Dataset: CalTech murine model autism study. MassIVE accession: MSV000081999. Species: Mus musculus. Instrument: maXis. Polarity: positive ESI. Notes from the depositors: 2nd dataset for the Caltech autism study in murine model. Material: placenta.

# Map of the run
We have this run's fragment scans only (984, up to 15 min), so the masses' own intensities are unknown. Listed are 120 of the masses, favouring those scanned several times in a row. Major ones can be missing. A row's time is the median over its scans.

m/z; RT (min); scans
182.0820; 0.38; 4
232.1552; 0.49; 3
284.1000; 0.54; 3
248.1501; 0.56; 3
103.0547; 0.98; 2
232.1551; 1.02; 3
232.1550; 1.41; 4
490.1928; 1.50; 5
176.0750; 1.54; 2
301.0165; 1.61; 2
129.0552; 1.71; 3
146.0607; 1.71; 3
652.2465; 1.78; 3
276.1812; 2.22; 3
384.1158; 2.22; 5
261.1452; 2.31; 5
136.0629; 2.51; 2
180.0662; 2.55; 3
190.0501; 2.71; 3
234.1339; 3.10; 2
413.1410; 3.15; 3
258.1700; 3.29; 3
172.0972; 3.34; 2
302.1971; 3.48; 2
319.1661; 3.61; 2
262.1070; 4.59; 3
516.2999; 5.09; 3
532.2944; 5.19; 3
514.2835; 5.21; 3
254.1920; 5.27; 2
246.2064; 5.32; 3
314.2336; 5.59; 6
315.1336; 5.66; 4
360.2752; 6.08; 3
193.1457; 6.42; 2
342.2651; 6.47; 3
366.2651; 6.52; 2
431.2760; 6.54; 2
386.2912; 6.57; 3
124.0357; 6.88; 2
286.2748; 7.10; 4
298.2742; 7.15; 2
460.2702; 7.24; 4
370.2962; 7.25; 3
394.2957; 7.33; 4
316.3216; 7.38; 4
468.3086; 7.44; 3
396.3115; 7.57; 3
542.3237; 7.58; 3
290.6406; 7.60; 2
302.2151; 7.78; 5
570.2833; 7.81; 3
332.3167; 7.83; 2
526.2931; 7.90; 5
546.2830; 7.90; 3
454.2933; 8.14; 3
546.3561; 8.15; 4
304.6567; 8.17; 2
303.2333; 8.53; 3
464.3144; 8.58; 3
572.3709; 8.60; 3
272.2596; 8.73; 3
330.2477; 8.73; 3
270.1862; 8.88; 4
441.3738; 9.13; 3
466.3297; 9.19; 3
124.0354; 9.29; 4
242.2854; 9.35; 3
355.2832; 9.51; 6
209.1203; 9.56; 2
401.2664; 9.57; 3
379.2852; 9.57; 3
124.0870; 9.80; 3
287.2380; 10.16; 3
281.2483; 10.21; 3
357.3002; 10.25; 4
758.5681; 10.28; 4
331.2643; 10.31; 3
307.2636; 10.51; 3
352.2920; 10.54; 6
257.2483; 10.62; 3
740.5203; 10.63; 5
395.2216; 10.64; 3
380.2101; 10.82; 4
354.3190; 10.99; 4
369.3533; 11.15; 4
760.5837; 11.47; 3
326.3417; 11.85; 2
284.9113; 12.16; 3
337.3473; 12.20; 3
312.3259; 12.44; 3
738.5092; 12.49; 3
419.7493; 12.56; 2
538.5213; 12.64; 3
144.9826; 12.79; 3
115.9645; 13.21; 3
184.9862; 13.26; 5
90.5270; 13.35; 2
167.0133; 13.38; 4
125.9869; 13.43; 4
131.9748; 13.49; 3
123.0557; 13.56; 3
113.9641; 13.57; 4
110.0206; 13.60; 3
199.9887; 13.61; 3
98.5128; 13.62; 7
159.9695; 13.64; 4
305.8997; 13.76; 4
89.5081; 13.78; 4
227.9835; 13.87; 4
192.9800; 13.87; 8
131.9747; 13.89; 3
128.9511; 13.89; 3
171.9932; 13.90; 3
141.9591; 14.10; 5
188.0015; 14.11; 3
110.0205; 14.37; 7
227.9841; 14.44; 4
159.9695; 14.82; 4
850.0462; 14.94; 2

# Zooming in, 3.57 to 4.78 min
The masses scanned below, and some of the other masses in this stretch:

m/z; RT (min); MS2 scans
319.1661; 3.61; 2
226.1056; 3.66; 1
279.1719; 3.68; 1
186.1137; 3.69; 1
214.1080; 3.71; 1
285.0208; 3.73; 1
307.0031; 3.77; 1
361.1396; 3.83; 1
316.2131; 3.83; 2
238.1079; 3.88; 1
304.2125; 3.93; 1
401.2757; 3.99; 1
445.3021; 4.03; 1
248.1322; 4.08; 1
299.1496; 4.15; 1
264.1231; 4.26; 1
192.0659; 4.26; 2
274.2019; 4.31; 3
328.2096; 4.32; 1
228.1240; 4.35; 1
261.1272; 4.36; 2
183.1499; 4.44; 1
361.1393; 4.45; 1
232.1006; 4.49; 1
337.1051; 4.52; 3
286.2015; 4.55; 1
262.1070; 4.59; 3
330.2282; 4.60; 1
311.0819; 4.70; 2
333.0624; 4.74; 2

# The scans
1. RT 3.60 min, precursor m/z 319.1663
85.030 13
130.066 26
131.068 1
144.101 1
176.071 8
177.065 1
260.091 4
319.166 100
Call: [M+H]+ of C17H22N2O4; best candidate, uncertain: C[N+](C)(C)CC(CC(=O)[O-])OC(=O)Cc1c[nH]c2ccccc12. Confidence 0.63. Class: Indoles and derivatives.
Assigned peaks: 85.030: C4H5O2+; 130.066: C9H8N+ (C8H15NO4 lost); 176.071: C10H10NO2+ (C7H13NO2 lost); 260.091: C14H14NO4+ (C3H9N lost); 319.166: C17H23N2O4+ precursor
Chance of each structure for C17H22N2O4 [M+H]+: C[N+](C)(C)CC(CC(=O)[O-])OC(=O)Cc1c[nH]c2ccccc12 0.63; none of these 0.37

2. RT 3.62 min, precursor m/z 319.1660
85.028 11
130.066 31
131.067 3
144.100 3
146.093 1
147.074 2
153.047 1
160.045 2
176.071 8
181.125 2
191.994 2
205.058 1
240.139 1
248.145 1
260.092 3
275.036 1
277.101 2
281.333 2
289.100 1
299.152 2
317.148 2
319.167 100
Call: Ion formula probably C17H23N2O4+. A better scan would help confirm this. Confidence 0.71.
Assigned peaks: 130.066: C9H8N+ (C8H15NO4 lost); 176.071: C10H10NO2+ (C7H13NO2 lost); 240.139: C16H18NO+ (CH5NO3 lost); 260.092: C14H14NO4+ (C3H9N lost); 319.167: C17H23N2O4+ precursor
Chance of each structure for C17H22N2O4 [M+H]+: C[N+](C)(C)CC(CC(=O)[O-])OC(=O)Cc1c[nH]c2ccccc12 0.24; none of these 0.76

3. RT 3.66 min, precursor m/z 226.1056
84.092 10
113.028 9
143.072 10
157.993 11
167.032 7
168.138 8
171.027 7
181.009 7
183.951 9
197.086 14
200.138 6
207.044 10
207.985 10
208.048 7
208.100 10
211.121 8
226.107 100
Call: Ion formula probably C9H17NNaO4+. This ion alone may not settle the call.

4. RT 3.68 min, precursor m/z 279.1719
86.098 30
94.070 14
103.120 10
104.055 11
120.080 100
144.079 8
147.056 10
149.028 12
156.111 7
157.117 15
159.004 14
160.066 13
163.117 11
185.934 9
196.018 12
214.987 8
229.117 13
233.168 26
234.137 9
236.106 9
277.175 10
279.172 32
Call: Ion formula probably C15H23N2O3+.

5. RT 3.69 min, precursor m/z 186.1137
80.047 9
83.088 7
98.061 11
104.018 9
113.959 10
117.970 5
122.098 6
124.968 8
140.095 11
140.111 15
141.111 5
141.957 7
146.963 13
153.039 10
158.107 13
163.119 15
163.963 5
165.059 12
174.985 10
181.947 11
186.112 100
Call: Ion formula probably C9H16NO3+. A better scan would help confirm this.

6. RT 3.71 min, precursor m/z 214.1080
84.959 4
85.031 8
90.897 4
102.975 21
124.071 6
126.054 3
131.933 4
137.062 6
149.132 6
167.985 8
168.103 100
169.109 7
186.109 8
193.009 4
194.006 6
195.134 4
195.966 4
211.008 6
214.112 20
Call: Likely formula C10H15NO4 ([M+H]+, ion C10H16NO4+). Confidence 0.82. Class: Carboxylic acids and derivatives.
Assigned peaks: 168.103: C9H14NO2+ (CH2O2 lost)
Chance of each structure for C10H15NO4 [M+H]+: kainic acid, C=C(C)C1CNC(C(=O)O)C1CC(=O)O 0.23; none of these 0.77

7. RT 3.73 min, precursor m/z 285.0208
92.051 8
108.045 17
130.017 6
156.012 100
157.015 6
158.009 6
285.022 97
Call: [M+H]+ of C10H9ClN4O2S, probably Sulfachloropyridazine, Nc1ccc(S(=O)(=O)Nc2ccc(Cl)nn2)cc1. Confidence 0.89. Class: Benzene and substituted derivatives.
Assigned peaks: 92.051: C6H6N+ (*c1ccc(N)cc1); 108.045: C6H6NO+ (C4H4ClN3OS lost); 130.017: C4H5ClN3+ (*Nc1ccc(Cl)nn1); 156.012: C6H6NO2S+ (*S(=O)(=O)c1ccc(N)cc1); 285.022: C10H10ClN4O2S+ precursor
Chance of each structure for C10H9ClN4O2S [M+H]+: Sulfachloropyridazine, Nc1ccc(S(=O)(=O)Nc2ccc(Cl)nn2)cc1 0.89; Sulfaclozine, Nc1ccc(S(=O)(=O)Nc2cncc(Cl)n2)cc1 0.04; none of these 0.07

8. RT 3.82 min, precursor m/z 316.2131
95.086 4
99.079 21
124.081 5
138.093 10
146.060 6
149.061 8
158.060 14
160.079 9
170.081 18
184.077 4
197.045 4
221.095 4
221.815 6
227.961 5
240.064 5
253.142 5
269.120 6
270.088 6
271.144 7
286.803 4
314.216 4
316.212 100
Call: Ion formula probably C16H30NO5+. A better scan would help confirm this.

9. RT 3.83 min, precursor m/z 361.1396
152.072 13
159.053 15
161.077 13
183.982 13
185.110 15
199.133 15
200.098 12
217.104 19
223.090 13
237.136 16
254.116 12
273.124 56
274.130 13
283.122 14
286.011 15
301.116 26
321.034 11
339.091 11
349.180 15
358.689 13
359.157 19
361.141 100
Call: Ion formula probably C18H21N2O6+. A better scan would help confirm this.

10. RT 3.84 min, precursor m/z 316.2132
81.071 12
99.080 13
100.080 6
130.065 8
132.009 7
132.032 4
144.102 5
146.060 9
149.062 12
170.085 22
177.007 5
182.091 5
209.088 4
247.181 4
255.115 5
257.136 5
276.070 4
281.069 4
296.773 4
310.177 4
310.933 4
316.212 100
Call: Ion formula probably C16H30NO5+. A better scan would help confirm this.

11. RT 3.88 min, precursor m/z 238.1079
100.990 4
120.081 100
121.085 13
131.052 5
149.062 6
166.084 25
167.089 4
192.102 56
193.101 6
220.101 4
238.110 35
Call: Likely formula C12H15NO4 ([M+H]+, ion C12H16NO4+). Confidence 0.93. Class: Carboxylic acids and derivatives. A better scan would help confirm this.
Assigned peaks: 120.081: C8H10N+ (C4H6O4 lost); 192.102: C11H14NO2+ (CH2O2 lost); 238.110: C12H16NO4+ precursor
Chance of each structure for C12H15NO4 [M+H]+: N-lactoyl-phenylalanine, CC(O)C(=O)NC(Cc1ccccc1)C(=O)O 0.25; none of these 0.75

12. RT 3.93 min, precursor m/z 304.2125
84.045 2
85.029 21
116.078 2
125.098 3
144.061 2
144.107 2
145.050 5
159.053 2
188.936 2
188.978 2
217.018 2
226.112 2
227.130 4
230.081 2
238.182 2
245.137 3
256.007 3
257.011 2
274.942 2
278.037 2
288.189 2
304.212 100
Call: A weak lead: CAR 8:0;O, C15H29NO5, [M+H]+. Confidence 0.57.
Assigned peaks: 84.045: C4H6NO+; 85.029: C4H5O2+; 145.050: C6H9O4+ (C9H21NO lost); 238.182: C14H24NO2+; 304.212: C15H30NO5+ precursor

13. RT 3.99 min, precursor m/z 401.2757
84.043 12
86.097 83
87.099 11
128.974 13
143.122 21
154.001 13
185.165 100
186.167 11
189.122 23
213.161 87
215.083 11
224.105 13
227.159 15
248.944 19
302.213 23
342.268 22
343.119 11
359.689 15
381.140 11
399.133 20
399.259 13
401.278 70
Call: Ion formula probably C19H37N4O5+. Confidence 0.64.
Assigned peaks: 86.097: C5H12N+; 185.165: C10H21N2O+; 213.161: C11H21N2O2+ (C8H16N2O3 lost); 215.083: C12H11N2O2+; 224.105: C12H16O4+•; 401.278: C19H37N4O5+ precursor

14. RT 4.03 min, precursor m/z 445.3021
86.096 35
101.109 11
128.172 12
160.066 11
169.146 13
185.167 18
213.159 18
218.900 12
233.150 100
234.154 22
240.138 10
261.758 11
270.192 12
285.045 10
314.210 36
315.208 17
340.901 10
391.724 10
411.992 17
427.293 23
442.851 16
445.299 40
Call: Ion formula probably C21H41N4O6+. Confidence 0.57.
Assigned peaks: 86.096: C5H12N+; 101.109: C5H13N2+; 169.146: C8H17N4+; 185.167: C10H21N2O+; 233.150: C10H21N2O4+; 315.208: C19H27N2O2+; 427.293: C21H39N4O5+ (H2O lost); 445.299: C21H41N4O6+ precursor

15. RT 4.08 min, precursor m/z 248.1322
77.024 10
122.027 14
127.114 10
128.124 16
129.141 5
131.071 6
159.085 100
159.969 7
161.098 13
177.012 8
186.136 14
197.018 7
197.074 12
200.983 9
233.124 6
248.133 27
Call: Likely formula C11H21NO3S ([M+H]+, ion C11H22NO3S+). A better scan would help confirm this. Confidence 0.70.
Assigned peaks: 77.024: C2H5O3+ (C9H17NS lost); 122.027: C3H8NO2S+ (C8H14O lost); 131.071: C6H11O3+ (C5H11NS lost); 159.085: C8H15OS+ (C3H7NO2 lost); 248.133: C11H22NO3S+ precursor

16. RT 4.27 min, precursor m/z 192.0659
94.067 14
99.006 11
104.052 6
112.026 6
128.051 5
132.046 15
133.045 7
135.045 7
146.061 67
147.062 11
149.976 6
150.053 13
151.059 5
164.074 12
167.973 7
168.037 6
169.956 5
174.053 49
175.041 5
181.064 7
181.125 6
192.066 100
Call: The ion is C10H10NO3+. A better scan would help confirm this.

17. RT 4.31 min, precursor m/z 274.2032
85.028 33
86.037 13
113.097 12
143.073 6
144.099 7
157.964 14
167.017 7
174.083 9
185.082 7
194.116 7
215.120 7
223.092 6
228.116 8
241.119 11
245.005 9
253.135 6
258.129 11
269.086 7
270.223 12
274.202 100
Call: Ion formula probably C14H28NO4+. A better scan would help confirm this.

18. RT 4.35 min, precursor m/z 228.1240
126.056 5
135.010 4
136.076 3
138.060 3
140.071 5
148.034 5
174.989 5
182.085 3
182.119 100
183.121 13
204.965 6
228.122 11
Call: The ion is C11H18NO4+. Confidence 0.95. Class: Carboxylic acids and derivatives.
Assigned peaks: 126.056: C6H8NO2+ (C5H10O2 lost); 140.071: C7H10NO2+ (C4H8O2 lost); 182.119: C10H16NO2+ (CH2O2 lost); 228.122: C11H18NO4+ precursor

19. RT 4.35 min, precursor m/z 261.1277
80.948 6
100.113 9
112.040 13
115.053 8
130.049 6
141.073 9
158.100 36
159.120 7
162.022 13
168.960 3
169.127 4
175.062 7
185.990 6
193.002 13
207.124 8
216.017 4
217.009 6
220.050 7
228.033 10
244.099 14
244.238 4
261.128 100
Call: Small ions: 112.040 C5H6NO2+, 100.113 C6H14N+.

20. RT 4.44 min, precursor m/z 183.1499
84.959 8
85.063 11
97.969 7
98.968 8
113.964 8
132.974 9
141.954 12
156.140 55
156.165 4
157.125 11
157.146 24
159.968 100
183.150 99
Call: Ion formula probably C10H19N2O+.

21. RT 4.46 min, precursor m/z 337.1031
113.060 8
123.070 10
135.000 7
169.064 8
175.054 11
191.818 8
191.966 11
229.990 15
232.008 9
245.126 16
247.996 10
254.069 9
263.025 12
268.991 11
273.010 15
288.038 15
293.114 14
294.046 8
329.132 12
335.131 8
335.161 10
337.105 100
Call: Mass differences fit CO2 to 293.114. Small ions: 113.060 C6H9O2+.

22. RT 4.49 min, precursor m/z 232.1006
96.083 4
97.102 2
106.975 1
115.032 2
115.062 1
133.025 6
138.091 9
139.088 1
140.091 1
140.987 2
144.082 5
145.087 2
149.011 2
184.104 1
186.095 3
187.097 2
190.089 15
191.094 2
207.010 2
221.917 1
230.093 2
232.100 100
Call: Ion formula probably C10H18NO3S+. A better scan would help confirm this.

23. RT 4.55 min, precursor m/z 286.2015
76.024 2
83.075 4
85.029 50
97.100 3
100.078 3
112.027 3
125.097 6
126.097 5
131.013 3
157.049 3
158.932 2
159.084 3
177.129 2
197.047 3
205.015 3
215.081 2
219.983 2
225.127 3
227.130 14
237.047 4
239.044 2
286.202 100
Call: The ion is C15H28NO4+. Confidence 0.99. Class: Fatty Acyls.
Assigned peaks: 85.029: C4H5O2+; 125.097: C8H13O+ (C7H15NO3 lost); 157.049: C7H9O4+ (C8H19N lost); 177.129: C12H17O+; 227.130: C12H19O4+ (C3H9N lost); 286.202: C15H28NO4+ precursor

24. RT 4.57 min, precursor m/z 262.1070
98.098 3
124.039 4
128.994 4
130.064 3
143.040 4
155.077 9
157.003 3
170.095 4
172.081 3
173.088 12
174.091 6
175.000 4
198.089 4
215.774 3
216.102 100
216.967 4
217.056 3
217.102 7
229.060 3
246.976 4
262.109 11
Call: Ion formula probably C14H16NO4+. Confidence 0.65.
Assigned peaks: 216.102: C13H14NO2+ (CH2O2 lost); 262.109: C14H16NO4+ precursor

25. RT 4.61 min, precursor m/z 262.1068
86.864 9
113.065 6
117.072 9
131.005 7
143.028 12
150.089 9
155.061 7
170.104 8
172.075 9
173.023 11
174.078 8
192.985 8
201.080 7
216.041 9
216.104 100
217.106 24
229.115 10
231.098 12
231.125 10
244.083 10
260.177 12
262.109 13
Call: Ion formula probably C14H16NO4+. A better scan would help confirm this.

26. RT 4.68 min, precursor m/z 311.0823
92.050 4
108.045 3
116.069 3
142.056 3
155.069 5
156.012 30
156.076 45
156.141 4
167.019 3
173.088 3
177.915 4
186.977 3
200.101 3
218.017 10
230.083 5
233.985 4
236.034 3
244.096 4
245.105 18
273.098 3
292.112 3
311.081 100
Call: The ion is C12H15N4O4S+.

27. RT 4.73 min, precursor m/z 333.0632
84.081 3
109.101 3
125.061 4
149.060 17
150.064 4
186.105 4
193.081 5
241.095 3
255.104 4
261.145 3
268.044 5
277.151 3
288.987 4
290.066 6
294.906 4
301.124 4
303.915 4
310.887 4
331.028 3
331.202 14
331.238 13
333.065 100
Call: The ion is C12H14N4NaO4S+. This ion alone may not settle the call.

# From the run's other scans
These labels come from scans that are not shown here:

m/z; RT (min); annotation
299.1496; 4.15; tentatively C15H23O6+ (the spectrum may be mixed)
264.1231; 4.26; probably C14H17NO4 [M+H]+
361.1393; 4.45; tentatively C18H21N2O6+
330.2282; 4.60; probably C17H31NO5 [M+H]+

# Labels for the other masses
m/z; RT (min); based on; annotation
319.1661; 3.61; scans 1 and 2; tentatively C[N+](C)(C)CC(CC(=O)[O-])OC(=O)Cc1c[nH]c2ccccc12, C17H22N2O4 [M+H]+
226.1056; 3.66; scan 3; tentatively C9H17NNaO4+
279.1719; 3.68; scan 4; tentatively C15H23N2O3+
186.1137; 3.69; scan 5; tentatively C9H16NO3+
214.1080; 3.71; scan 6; probably C10H15NO4 [M+H]+
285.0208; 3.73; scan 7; likely Sulfachloropyridazine, C10H9ClN4O2S [M+H]+, often an added standard
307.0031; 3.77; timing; probably [M+Na]+ of the molecule that gives 285.0208 (likely Sulfachloropyridazine), often an added standard
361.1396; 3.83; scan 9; tentatively C18H21N2O6+
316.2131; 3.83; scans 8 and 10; tentatively C16H30NO5+
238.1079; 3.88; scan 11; probably C12H15NO4 [M+H]+
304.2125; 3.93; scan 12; tentatively CAR 8:0;O, C15H29NO5 [M+H]+
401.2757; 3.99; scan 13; tentatively C19H37N4O5+
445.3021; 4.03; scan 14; tentatively C21H41N4O6+
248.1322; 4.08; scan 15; probably C11H21NO3S [M+H]+
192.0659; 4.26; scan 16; probably C10H10NO3+
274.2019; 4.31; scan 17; tentatively C14H28NO4+
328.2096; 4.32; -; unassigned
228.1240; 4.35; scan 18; C11H18NO4+
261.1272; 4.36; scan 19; unassigned
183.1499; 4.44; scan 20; tentatively C10H19N2O+
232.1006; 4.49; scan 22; tentatively C10H18NO3S+
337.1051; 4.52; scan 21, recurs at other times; unassigned (perhaps background, or a peak's tail)
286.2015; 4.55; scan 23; C15H28NO4+
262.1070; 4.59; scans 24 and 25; tentatively C14H16NO4+
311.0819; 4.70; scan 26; probably C12H15N4O4S+
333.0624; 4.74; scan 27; probably C12H14N4NaO4S+

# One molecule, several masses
- At 3.73 min, 2 masses probably come from one molecule, likely Sulfachloropyridazine (C10H9ClN4O2S), often an added standard: 285.0208 [M+H]+ and 307.0031 [M+Na]+.